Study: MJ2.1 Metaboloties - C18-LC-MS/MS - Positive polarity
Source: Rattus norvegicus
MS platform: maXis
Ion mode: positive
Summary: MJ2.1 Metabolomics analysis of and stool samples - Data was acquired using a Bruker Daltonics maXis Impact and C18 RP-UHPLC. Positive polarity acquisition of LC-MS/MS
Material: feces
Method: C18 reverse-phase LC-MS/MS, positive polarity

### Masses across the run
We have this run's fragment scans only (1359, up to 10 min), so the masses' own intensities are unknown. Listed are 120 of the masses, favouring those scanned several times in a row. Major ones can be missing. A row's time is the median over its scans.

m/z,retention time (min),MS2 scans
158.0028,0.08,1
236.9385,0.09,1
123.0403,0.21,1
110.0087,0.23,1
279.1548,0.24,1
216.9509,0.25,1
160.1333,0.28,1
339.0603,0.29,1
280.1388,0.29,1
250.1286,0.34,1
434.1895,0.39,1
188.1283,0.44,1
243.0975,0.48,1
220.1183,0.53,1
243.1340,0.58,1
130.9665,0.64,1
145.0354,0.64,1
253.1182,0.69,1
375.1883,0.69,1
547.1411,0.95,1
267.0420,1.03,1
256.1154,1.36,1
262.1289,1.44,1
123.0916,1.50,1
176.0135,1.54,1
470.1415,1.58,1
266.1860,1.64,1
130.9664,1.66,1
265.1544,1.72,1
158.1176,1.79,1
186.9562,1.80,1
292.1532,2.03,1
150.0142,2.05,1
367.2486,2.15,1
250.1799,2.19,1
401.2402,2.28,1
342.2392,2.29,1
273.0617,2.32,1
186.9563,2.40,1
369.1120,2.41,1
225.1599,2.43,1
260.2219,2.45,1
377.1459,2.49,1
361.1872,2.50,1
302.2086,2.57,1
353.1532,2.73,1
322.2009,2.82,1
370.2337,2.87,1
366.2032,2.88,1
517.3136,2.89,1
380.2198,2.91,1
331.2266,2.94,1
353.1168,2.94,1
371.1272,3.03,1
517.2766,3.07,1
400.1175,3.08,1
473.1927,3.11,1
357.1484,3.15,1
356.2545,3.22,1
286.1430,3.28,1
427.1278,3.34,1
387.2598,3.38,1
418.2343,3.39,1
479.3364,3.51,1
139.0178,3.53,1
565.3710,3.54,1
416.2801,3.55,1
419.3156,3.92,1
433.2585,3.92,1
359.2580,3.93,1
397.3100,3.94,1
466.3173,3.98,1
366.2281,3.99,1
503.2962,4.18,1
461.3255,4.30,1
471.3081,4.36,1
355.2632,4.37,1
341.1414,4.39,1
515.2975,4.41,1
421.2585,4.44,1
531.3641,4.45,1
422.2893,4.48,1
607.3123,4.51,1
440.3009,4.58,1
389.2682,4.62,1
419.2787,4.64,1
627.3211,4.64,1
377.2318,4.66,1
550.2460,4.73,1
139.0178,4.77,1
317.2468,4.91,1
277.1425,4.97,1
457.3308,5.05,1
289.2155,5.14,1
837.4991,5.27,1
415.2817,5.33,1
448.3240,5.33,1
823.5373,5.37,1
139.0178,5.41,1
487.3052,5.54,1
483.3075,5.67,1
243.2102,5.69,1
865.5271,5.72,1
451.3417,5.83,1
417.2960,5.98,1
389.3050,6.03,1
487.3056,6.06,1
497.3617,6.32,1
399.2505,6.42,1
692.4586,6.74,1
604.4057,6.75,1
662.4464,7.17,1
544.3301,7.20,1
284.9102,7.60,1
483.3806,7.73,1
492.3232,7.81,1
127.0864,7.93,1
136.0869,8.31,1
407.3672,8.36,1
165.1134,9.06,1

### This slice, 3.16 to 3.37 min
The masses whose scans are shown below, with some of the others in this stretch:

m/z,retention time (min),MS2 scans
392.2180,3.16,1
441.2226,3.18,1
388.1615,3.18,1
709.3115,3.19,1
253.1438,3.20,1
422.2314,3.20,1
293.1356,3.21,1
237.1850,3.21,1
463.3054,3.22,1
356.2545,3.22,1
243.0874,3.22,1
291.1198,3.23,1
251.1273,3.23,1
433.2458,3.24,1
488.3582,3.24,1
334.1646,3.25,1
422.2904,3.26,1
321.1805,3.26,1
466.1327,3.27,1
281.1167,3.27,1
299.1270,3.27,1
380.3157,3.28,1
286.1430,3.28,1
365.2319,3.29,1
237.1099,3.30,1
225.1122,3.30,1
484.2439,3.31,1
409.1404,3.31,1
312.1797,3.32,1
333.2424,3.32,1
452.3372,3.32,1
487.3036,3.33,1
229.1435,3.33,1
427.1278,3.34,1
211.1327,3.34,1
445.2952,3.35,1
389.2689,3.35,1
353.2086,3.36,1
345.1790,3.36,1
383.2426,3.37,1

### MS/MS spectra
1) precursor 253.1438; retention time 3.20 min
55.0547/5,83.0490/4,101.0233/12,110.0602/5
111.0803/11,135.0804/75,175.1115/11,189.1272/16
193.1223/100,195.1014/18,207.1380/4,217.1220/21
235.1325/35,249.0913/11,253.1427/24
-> C14H21O4+; most likely C14H20O4 as [M+H]+. No structure assigned. Estimated probability 0.89.
Peak assignments: 55.0547 C4H7+ | 83.0490 C5H7O+ | 101.0233 C4H5O3+ | 111.0803 C7H11O+ | 135.0804 C9H11O+ | 175.1115 C12H15O+ (loss of C2H6O3) | 189.1272 C13H17O+ (loss of CH2O2 + H2O) | 193.1223 C12H17O2+ (loss of C2H4O2) | 195.1014 C11H15O3+ (loss of C3H6O) | 207.1380 C13H19O2+ (loss of CH2O2) | 217.1220 C14H17O2+ (loss of 2 H2O) | 235.1325 C14H19O3+ (loss of H2O) | 253.1427 C14H21O4+ (precursor)

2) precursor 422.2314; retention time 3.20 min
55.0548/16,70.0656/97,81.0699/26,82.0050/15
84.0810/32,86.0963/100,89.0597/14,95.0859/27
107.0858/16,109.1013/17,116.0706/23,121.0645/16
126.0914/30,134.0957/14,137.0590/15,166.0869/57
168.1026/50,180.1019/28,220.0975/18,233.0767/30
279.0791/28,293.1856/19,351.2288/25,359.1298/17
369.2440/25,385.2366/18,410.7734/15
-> Fragments with one fitting formula: 168.1026 C9H14NO2+, 166.0869 C9H12NO2+, 126.0914 C7H12NO+, 116.0706 C5H10NO2+, 109.1013 C8H13+, 107.0858 C8H11+, 95.0859 C7H11+, 89.0597 C4H9O2+, 86.0963 C5H12N+, 84.0810 C5H10N+, 81.0699 C6H9+, 70.0656 C4H8N+, 55.0548 C4H7+. No confident formula. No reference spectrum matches.

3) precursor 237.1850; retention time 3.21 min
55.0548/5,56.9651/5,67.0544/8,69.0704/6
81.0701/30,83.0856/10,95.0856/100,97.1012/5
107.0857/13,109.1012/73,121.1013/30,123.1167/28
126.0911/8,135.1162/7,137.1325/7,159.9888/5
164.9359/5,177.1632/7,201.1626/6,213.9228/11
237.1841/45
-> C15H25O2+; most likely C15H24O2 as [M+H]+. No structure assigned. Estimated probability 0.85.
Peak assignments: 55.0548 C4H7+ | 67.0544 C5H7+ | 69.0704 C5H9+ | 81.0701 C6H9+ | 83.0856 C6H11+ | 95.0856 C7H11+ | 97.1012 C7H13+ | 107.0857 C8H11+ | 109.1012 C8H13+ | 121.1013 C9H13+ | 123.1167 C9H15+ | 135.1162 C10H15+ | 137.1325 C10H17+ | 177.1632 C13H21+ (loss of C2H4O2) | 237.1841 C15H25O2+ (precursor)

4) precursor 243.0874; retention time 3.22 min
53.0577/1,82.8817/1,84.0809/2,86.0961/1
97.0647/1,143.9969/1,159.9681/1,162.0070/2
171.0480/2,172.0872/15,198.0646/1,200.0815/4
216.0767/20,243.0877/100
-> C12H10N4O2, seen as [M+H]+; assigned to lumichrome, Cc1cc2nc3[nH]c(=O)[nH]c(=O)c3nc2cc1C. Estimated probability 0.92. Likely class: Pteridines and derivatives.
Peak assignments: 172.0872 C10H10N3+ (loss of C2HNO2) | 200.0815 C11H10N3O+ (loss of HNCO) | 216.0767 C11H10N3O2+ (loss of HCN) | 243.0877 C12H11N4O2+ (precursor)
Structure candidates for C12H10N4O2 [M+H]+, most likely first: lumichrome, Cc1cc2nc3[nH]c(=O)[nH]c(=O)c3nc2cc1C, p=0.92 | none of these, p=0.08

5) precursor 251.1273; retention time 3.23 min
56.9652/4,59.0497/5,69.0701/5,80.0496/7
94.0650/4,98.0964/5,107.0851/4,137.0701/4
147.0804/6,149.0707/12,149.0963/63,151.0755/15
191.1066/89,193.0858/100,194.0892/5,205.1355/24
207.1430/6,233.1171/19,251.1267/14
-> C14H19O4+; most likely C14H18O4 as [M+H]+. No structure assigned. Estimated probability 0.91.
Peak assignments: 59.0497 C3H7O+ | 69.0701 C5H9+ | 107.0851 C8H11+ | 147.0804 C10H11O+ | 149.0963 C10H13O+ | 151.0755 C9H11O2+ | 191.1066 C12H15O2+ (loss of C2H4O2) | 193.0858 C11H13O3+ (loss of C3H6O) | 233.1171 C14H17O3+ (loss of H2O) | 251.1267 C14H19O4+ (precursor)

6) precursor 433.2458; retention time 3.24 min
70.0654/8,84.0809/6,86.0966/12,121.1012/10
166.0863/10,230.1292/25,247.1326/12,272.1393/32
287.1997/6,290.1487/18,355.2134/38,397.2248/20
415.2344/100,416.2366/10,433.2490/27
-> C22H33N4O5+; most likely C22H32N4O5 as [M+H]+. No structure assigned. Estimated probability 0.82.
Peak assignments: 70.0654 C4H8N+ | 84.0809 C5H10N+ | 86.0966 C5H12N+ | 121.1012 C9H13+ | 166.0863 C9H12NO2+ | 230.1292 C13H16N3O+ | 247.1326 C15H19O3+ | 272.1393 C15H18N3O2+ | 355.2134 C20H27N4O2+ (loss of C2H6O3) | 397.2248 C22H29N4O3+ (loss of 2 H2O) | 415.2344 C22H31N4O4+ (loss of H2O) | 433.2490 C22H33N4O5+ (precursor)

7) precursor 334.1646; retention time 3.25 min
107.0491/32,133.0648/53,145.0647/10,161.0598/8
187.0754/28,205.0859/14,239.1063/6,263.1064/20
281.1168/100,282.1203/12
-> C18H24NO5+; most likely C18H20O5 as [M+NH4]+. No structure assigned. Estimated probability 0.99.
Peak assignments: 107.0491 C7H7O+ | 133.0648 C9H9O+ | 145.0647 C10H9O+ | 161.0598 C10H9O2+ | 187.0754 C12H11O2+ | 205.0859 C12H13O3+ | 239.1063 C16H15O2+ | 263.1064 C18H15O2+ | 281.1168 C18H17O3+ (loss of 2 H2O + NH3)

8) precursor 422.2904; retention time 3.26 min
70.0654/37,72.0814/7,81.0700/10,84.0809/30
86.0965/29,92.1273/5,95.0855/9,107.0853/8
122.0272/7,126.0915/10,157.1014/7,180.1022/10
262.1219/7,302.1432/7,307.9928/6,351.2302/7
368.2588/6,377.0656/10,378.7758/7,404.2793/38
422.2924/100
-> Ion formula probably C24H40NO5+. Estimated probability 0.81.
Peak assignments: 70.0654 C4H8N+ | 72.0814 C4H10N+ | 81.0700 C6H9+ | 84.0809 C5H10N+ | 86.0965 C5H12N+ | 95.0855 C7H11+ | 107.0853 C8H11+ | 126.0915 C7H12NO+ | 157.1014 C12H13+ | 180.1022 C10H14NO2+ | 368.2588 C24H34NO2+ (loss of 3 H2O) | 404.2793 C24H38NO4+ (loss of H2O) | 422.2924 C24H40NO5+ (precursor)

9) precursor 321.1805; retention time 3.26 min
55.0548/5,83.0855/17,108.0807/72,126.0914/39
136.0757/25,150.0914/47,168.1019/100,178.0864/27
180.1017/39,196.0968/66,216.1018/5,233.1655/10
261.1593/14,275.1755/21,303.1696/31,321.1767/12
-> Ion formula probably C17H25N2O4+. Estimated probability 0.78.
Peak assignments: 55.0548 C4H7+ | 83.0855 C6H11+ | 108.0807 C7H10N+ | 126.0914 C7H12NO+ | 136.0757 C8H10NO+ | 150.0914 C9H12NO+ | 168.1019 C9H14NO2+ | 178.0864 C10H12NO2+ | 180.1017 C10H14NO2+ | 196.0968 C10H14NO3+ | 216.1018 C13H14NO2+ | 233.1655 C14H21N2O+ (loss of C3H4O3) | 261.1593 C15H21N2O2+ (loss of C2H4O2) | 275.1755 C16H23N2O2+ (loss of CH2O2) | 303.1696 C17H23N2O3+ (loss of H2O)

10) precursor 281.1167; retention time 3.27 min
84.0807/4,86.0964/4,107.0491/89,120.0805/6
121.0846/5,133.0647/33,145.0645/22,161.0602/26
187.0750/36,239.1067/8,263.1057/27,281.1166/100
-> Comes out with scan 7, and the two masses fit one molecule, C18H20O5, as [M+NH4]+ there and [M+H-2H2O]+ here. The ion is then C18H17O3+.
Peak assignments: 107.0491 C7H7O+ | 133.0647 C9H9O+ | 145.0645 C10H9O+ | 161.0602 C10H9O2+ | 187.0750 C12H11O2+ (loss of C6H6O) | 239.1067 C16H15O2+ (loss of C2H2O) | 263.1057 C18H15O2+ (loss of H2O) | 281.1166 C18H17O3+ (precursor)

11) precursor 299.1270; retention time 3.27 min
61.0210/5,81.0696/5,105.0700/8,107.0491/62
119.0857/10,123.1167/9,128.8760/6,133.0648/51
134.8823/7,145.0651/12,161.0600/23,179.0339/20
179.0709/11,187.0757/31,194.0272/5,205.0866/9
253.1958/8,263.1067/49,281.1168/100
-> Elutes with scan 7, and together they fit one molecule, C18H20O5, as [M+NH4]+ there and [M+H-H2O]+ here. Going by this scan only: Formula C18H18O4, ion [M+H]+. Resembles Enterolactone (O=C1OCC(Cc2cccc(O)c2)C1Cc1cccc(O)c1) but not peak for peak; possibly an isomer.
Peak assignments: 107.0491 C7H7O+ | 133.0648 C9H9O+ | 145.0651 C10H9O+ | 161.0600 C10H9O2+ | 179.0709 C10H11O3+ | 187.0757 C12H11O2+ | 205.0866 C12H13O3+ (loss of C6H6O) | 263.1067 C18H15O2+ (loss of 2 H2O) | 281.1168 C18H17O3+ (loss of H2O)

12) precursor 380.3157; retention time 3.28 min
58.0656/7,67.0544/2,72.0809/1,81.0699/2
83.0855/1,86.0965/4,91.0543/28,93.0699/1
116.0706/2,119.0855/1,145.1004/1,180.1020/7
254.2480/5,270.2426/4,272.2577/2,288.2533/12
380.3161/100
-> Ion formula C23H42NO3+; adduct and structure open. Estimated probability 0.99.
Peak assignments: 58.0656 C3H8N+ | 67.0544 C5H7+ | 72.0809 C4H10N+ | 81.0699 C6H9+ | 83.0855 C6H11+ | 86.0965 C5H12N+ | 91.0543 C7H7+ | 93.0699 C7H9+ | 116.0706 C5H10NO2+ | 119.0855 C9H11+ | 145.1004 C11H13+ | 180.1020 C10H14NO2+ | 254.2480 C16H32NO+ | 270.2426 C16H32NO2+ | 272.2577 C16H34NO2+ | 288.2533 C16H34NO3+ (loss of C7H8) | 380.3161 C23H42NO3+ (precursor)

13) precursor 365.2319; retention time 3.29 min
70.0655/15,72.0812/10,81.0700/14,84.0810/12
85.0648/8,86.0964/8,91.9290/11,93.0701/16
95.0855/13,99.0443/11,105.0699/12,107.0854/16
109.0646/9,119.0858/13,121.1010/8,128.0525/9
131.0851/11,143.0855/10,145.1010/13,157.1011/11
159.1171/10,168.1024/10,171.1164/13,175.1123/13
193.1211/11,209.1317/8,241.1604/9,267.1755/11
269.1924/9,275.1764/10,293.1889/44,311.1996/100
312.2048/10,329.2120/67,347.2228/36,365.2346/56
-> Precursor ion composition C21H33O5+; no structure assigned.
Peak assignments: 81.0700 C6H9+ | 85.0648 C5H9O+ | 93.0701 C7H9+ | 95.0855 C7H11+ | 99.0443 C5H7O2+ | 105.0699 C8H9+ | 107.0854 C8H11+ | 109.0646 C7H9O+ | 119.0858 C9H11+ | 121.1010 C9H13+ | 131.0851 C10H11+ | 143.0855 C11H11+ | 145.1010 C11H13+ | 157.1011 C12H13+ | 159.1171 C12H15+ | 171.1164 C13H15+ | 175.1123 C12H15O+ | 267.1755 C19H23O+ | 293.1889 C21H25O+ | 311.1996 C21H27O2+ (loss of 3 H2O) | 329.2120 C21H29O3+ (loss of 2 H2O) | 347.2228 C21H31O4+ (loss of H2O) | 365.2346 C21H33O5+ (precursor)

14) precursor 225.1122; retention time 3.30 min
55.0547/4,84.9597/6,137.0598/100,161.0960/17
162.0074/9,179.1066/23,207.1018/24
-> C12H17O4+; most likely C12H16O4 as [M+H]+. No structure assigned. Estimated probability 0.99.
Peak assignments: 55.0547 C4H7+ | 137.0598 C8H9O2+ (loss of C4H8O2) | 161.0960 C11H13O+ (loss of CH2O2 + H2O) | 179.1066 C11H15O2+ (loss of CH2O2) | 207.1018 C12H15O3+ (loss of H2O)

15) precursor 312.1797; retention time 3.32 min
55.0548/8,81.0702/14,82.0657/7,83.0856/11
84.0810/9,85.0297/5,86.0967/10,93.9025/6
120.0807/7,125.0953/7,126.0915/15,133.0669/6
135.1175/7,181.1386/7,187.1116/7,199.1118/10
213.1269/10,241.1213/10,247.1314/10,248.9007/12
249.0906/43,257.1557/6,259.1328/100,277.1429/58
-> Ion formula probably C16H26NO5+. Estimated probability 0.54.
Peak assignments: 55.0548 C4H7+ | 81.0702 C6H9+ | 83.0856 C6H11+ | 125.0953 C8H13O+ | 135.1175 C10H15+ | 187.1116 C13H15O+ | 199.1118 C14H15O+ | 213.1269 C15H17O+ | 259.1328 C16H19O3+ (loss of 2 H2O + NH3) | 277.1429 C16H21O4+ (loss of H2O + NH3)

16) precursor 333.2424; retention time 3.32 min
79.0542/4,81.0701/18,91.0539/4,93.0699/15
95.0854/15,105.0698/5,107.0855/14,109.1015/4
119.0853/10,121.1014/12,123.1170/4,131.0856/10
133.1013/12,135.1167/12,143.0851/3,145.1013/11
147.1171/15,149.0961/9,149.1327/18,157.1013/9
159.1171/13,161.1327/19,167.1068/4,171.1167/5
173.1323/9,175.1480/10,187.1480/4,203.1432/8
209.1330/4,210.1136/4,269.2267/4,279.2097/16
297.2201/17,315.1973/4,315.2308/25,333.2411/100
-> Precursor loses CH2O2 + H2O to 269.2267. Fragments with one fitting formula: 173.1323 C13H17+, 171.1167 C13H15+, 161.1327 C12H17+, 159.1171 C12H15+, 157.1013 C12H13+, 149.1327 C11H17+, 149.0961 C10H13O+, 147.1171 C11H15+, 145.1013 C11H13+, 143.0851 C11H11+, 135.1167 C10H15+, 133.1013 C10H13+, 131.0856 C10H11+, 123.1170 C9H15+, 121.1014 C9H13+, 119.0853 C9H11+, 109.1015 C8H13+, 107.0855 C8H11+, 105.0698 C8H9+, 95.0854 C7H11+, 93.0699 C7H9+, 91.0539 C7H7+, 81.0701 C6H9+, 79.0542 C6H7+. No confident formula. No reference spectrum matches.

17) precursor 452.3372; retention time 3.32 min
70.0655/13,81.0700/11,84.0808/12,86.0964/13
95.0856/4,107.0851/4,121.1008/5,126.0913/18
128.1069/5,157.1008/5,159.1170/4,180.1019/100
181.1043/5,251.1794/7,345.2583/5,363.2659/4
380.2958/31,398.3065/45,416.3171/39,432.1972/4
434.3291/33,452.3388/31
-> C26H46NO5+; most likely C26H45NO5 as [M+H]+. No structure assigned. Estimated probability 0.73.
Peak assignments: 70.0655 C4H8N+ | 81.0700 C6H9+ | 84.0808 C5H10N+ | 86.0964 C5H12N+ | 95.0856 C7H11+ | 107.0851 C8H11+ | 121.1008 C9H13+ | 126.0913 C7H12NO+ | 128.1069 C7H14NO+ | 157.1008 C12H13+ | 159.1170 C12H15+ | 180.1019 C10H14NO2+ | 380.2958 C26H38NO+ | 398.3065 C26H40NO2+ (loss of 3 H2O) | 416.3171 C26H42NO3+ (loss of 2 H2O) | 452.3388 C26H46NO5+ (precursor)

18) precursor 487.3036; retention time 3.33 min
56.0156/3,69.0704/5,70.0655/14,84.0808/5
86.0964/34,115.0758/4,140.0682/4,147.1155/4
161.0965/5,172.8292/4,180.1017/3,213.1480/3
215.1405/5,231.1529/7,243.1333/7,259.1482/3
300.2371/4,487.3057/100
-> Fragments with one fitting formula: 115.0758 C6H11O2+, 86.0964 C5H12N+, 84.0808 C5H10N+, 70.0655 C4H8N+, 69.0704 C5H9+. No confident formula. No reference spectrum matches.

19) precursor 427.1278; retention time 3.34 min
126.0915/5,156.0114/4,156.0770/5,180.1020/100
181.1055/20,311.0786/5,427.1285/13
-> Ranked ion formulas (unconfirmed): C17H23N4O7S+, score 0.37. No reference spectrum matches.

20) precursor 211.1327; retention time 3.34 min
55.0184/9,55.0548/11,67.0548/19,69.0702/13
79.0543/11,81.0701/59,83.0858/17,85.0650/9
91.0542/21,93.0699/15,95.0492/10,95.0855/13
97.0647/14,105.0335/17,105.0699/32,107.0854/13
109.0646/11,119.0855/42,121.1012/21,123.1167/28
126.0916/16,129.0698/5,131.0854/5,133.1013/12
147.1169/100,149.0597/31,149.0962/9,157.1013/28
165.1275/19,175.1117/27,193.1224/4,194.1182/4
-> Tentatively the lipid FA 12:2;O2 (C12H20O4, [M+H-H2O]+). Estimated probability 0.58.
Peak assignments: 55.0184 C3H3O+ | 55.0548 C4H7+ | 67.0548 C5H7+ | 69.0702 C5H9+ | 79.0543 C6H7+ | 81.0701 C6H9+ | 83.0858 C6H11+ | 85.0650 C5H9O+ | 91.0542 C7H7+ | 93.0699 C7H9+ | 95.0492 C6H7O+ | 95.0855 C7H11+ | 97.0647 C6H9O+ | 105.0335 C7H5O+ | 105.0699 C8H9+ | 107.0854 C8H11+ | 109.0646 C7H9O+ | 119.0855 C9H11+ (loss of C3H8O3) | 121.1012 C9H13+ (loss of C3H6O3) | 123.1167 C9H15+ (loss of C3H4O3) | 129.0698 C10H9+ | 131.0854 C10H11+ | 133.1013 C10H13+ (loss of C2H6O3) | 147.1169 C11H15+ (loss of CH2O2 + H2O) | 149.0597 C9H9O2+ | 149.0962 C10H13O+ (loss of C2H6O2) | 157.1013 C12H13+ (loss of 3 H2O) | 165.1275 C11H17O+ (loss of CH2O2) | 175.1117 C12H15O+ (loss of 2 H2O) | 193.1224 C12H17O2+ (loss of H2O)

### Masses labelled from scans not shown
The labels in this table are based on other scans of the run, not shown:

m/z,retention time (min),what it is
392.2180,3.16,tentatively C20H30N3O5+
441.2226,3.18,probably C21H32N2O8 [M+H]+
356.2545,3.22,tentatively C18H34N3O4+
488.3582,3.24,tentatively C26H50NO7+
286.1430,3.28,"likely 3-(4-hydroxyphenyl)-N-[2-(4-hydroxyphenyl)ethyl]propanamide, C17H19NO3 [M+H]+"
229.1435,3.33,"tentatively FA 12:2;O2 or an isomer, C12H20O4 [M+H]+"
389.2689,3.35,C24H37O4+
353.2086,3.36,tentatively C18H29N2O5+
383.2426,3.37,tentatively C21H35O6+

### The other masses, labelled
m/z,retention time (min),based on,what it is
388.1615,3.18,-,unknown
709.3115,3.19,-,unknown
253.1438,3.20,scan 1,probably C14H20O4 [M+H]+
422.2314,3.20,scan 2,unknown
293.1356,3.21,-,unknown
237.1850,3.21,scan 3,probably C15H24O2 [M+H]+
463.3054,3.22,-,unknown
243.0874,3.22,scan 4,"lumichrome, C12H10N4O2 [M+H]+"
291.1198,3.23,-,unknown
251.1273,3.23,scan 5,probably C14H18O4 [M+H]+
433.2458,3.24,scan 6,probably C22H32N4O5 [M+H]+
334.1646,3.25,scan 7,probably C18H20O5 [M+NH4]+
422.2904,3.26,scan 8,tentatively C24H40NO5+
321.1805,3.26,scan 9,tentatively C17H25N2O4+
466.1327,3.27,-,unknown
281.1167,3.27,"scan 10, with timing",probably [M+H-H2O]+ of the molecule that gives 299.1270 (tentatively Enterolactone or an isomer)
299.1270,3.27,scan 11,"tentatively Enterolactone or an isomer, C18H18O4 [M+H]+"
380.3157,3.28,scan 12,C23H42NO3+
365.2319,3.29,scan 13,C21H33O5+
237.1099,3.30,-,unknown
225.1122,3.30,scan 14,probably C12H16O4 [M+H]+
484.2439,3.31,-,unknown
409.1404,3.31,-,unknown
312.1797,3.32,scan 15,tentatively C16H26NO5+
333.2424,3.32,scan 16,unknown
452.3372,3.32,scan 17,probably C26H45NO5 [M+H]+
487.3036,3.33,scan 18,unknown
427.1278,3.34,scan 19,unknown
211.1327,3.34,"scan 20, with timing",probably [M+H-H2O]+ of the molecule that gives 229.1435 (tentatively FA 12:2;O2 or an isomer)
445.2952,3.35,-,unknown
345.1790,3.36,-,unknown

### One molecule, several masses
- At 3.27 min, 2 masses probably come from one molecule, tentatively Enterolactone or an isomer (C18H18O4): 299.1270 [M+H]+ and 281.1167 [M+H-H2O]+.
- At 3.33 min, 2 masses probably come from one molecule, tentatively FA 12:2;O2 or an isomer (C12H20O4): 229.1435 [M+H]+ and 211.1327 [M+H-H2O]+.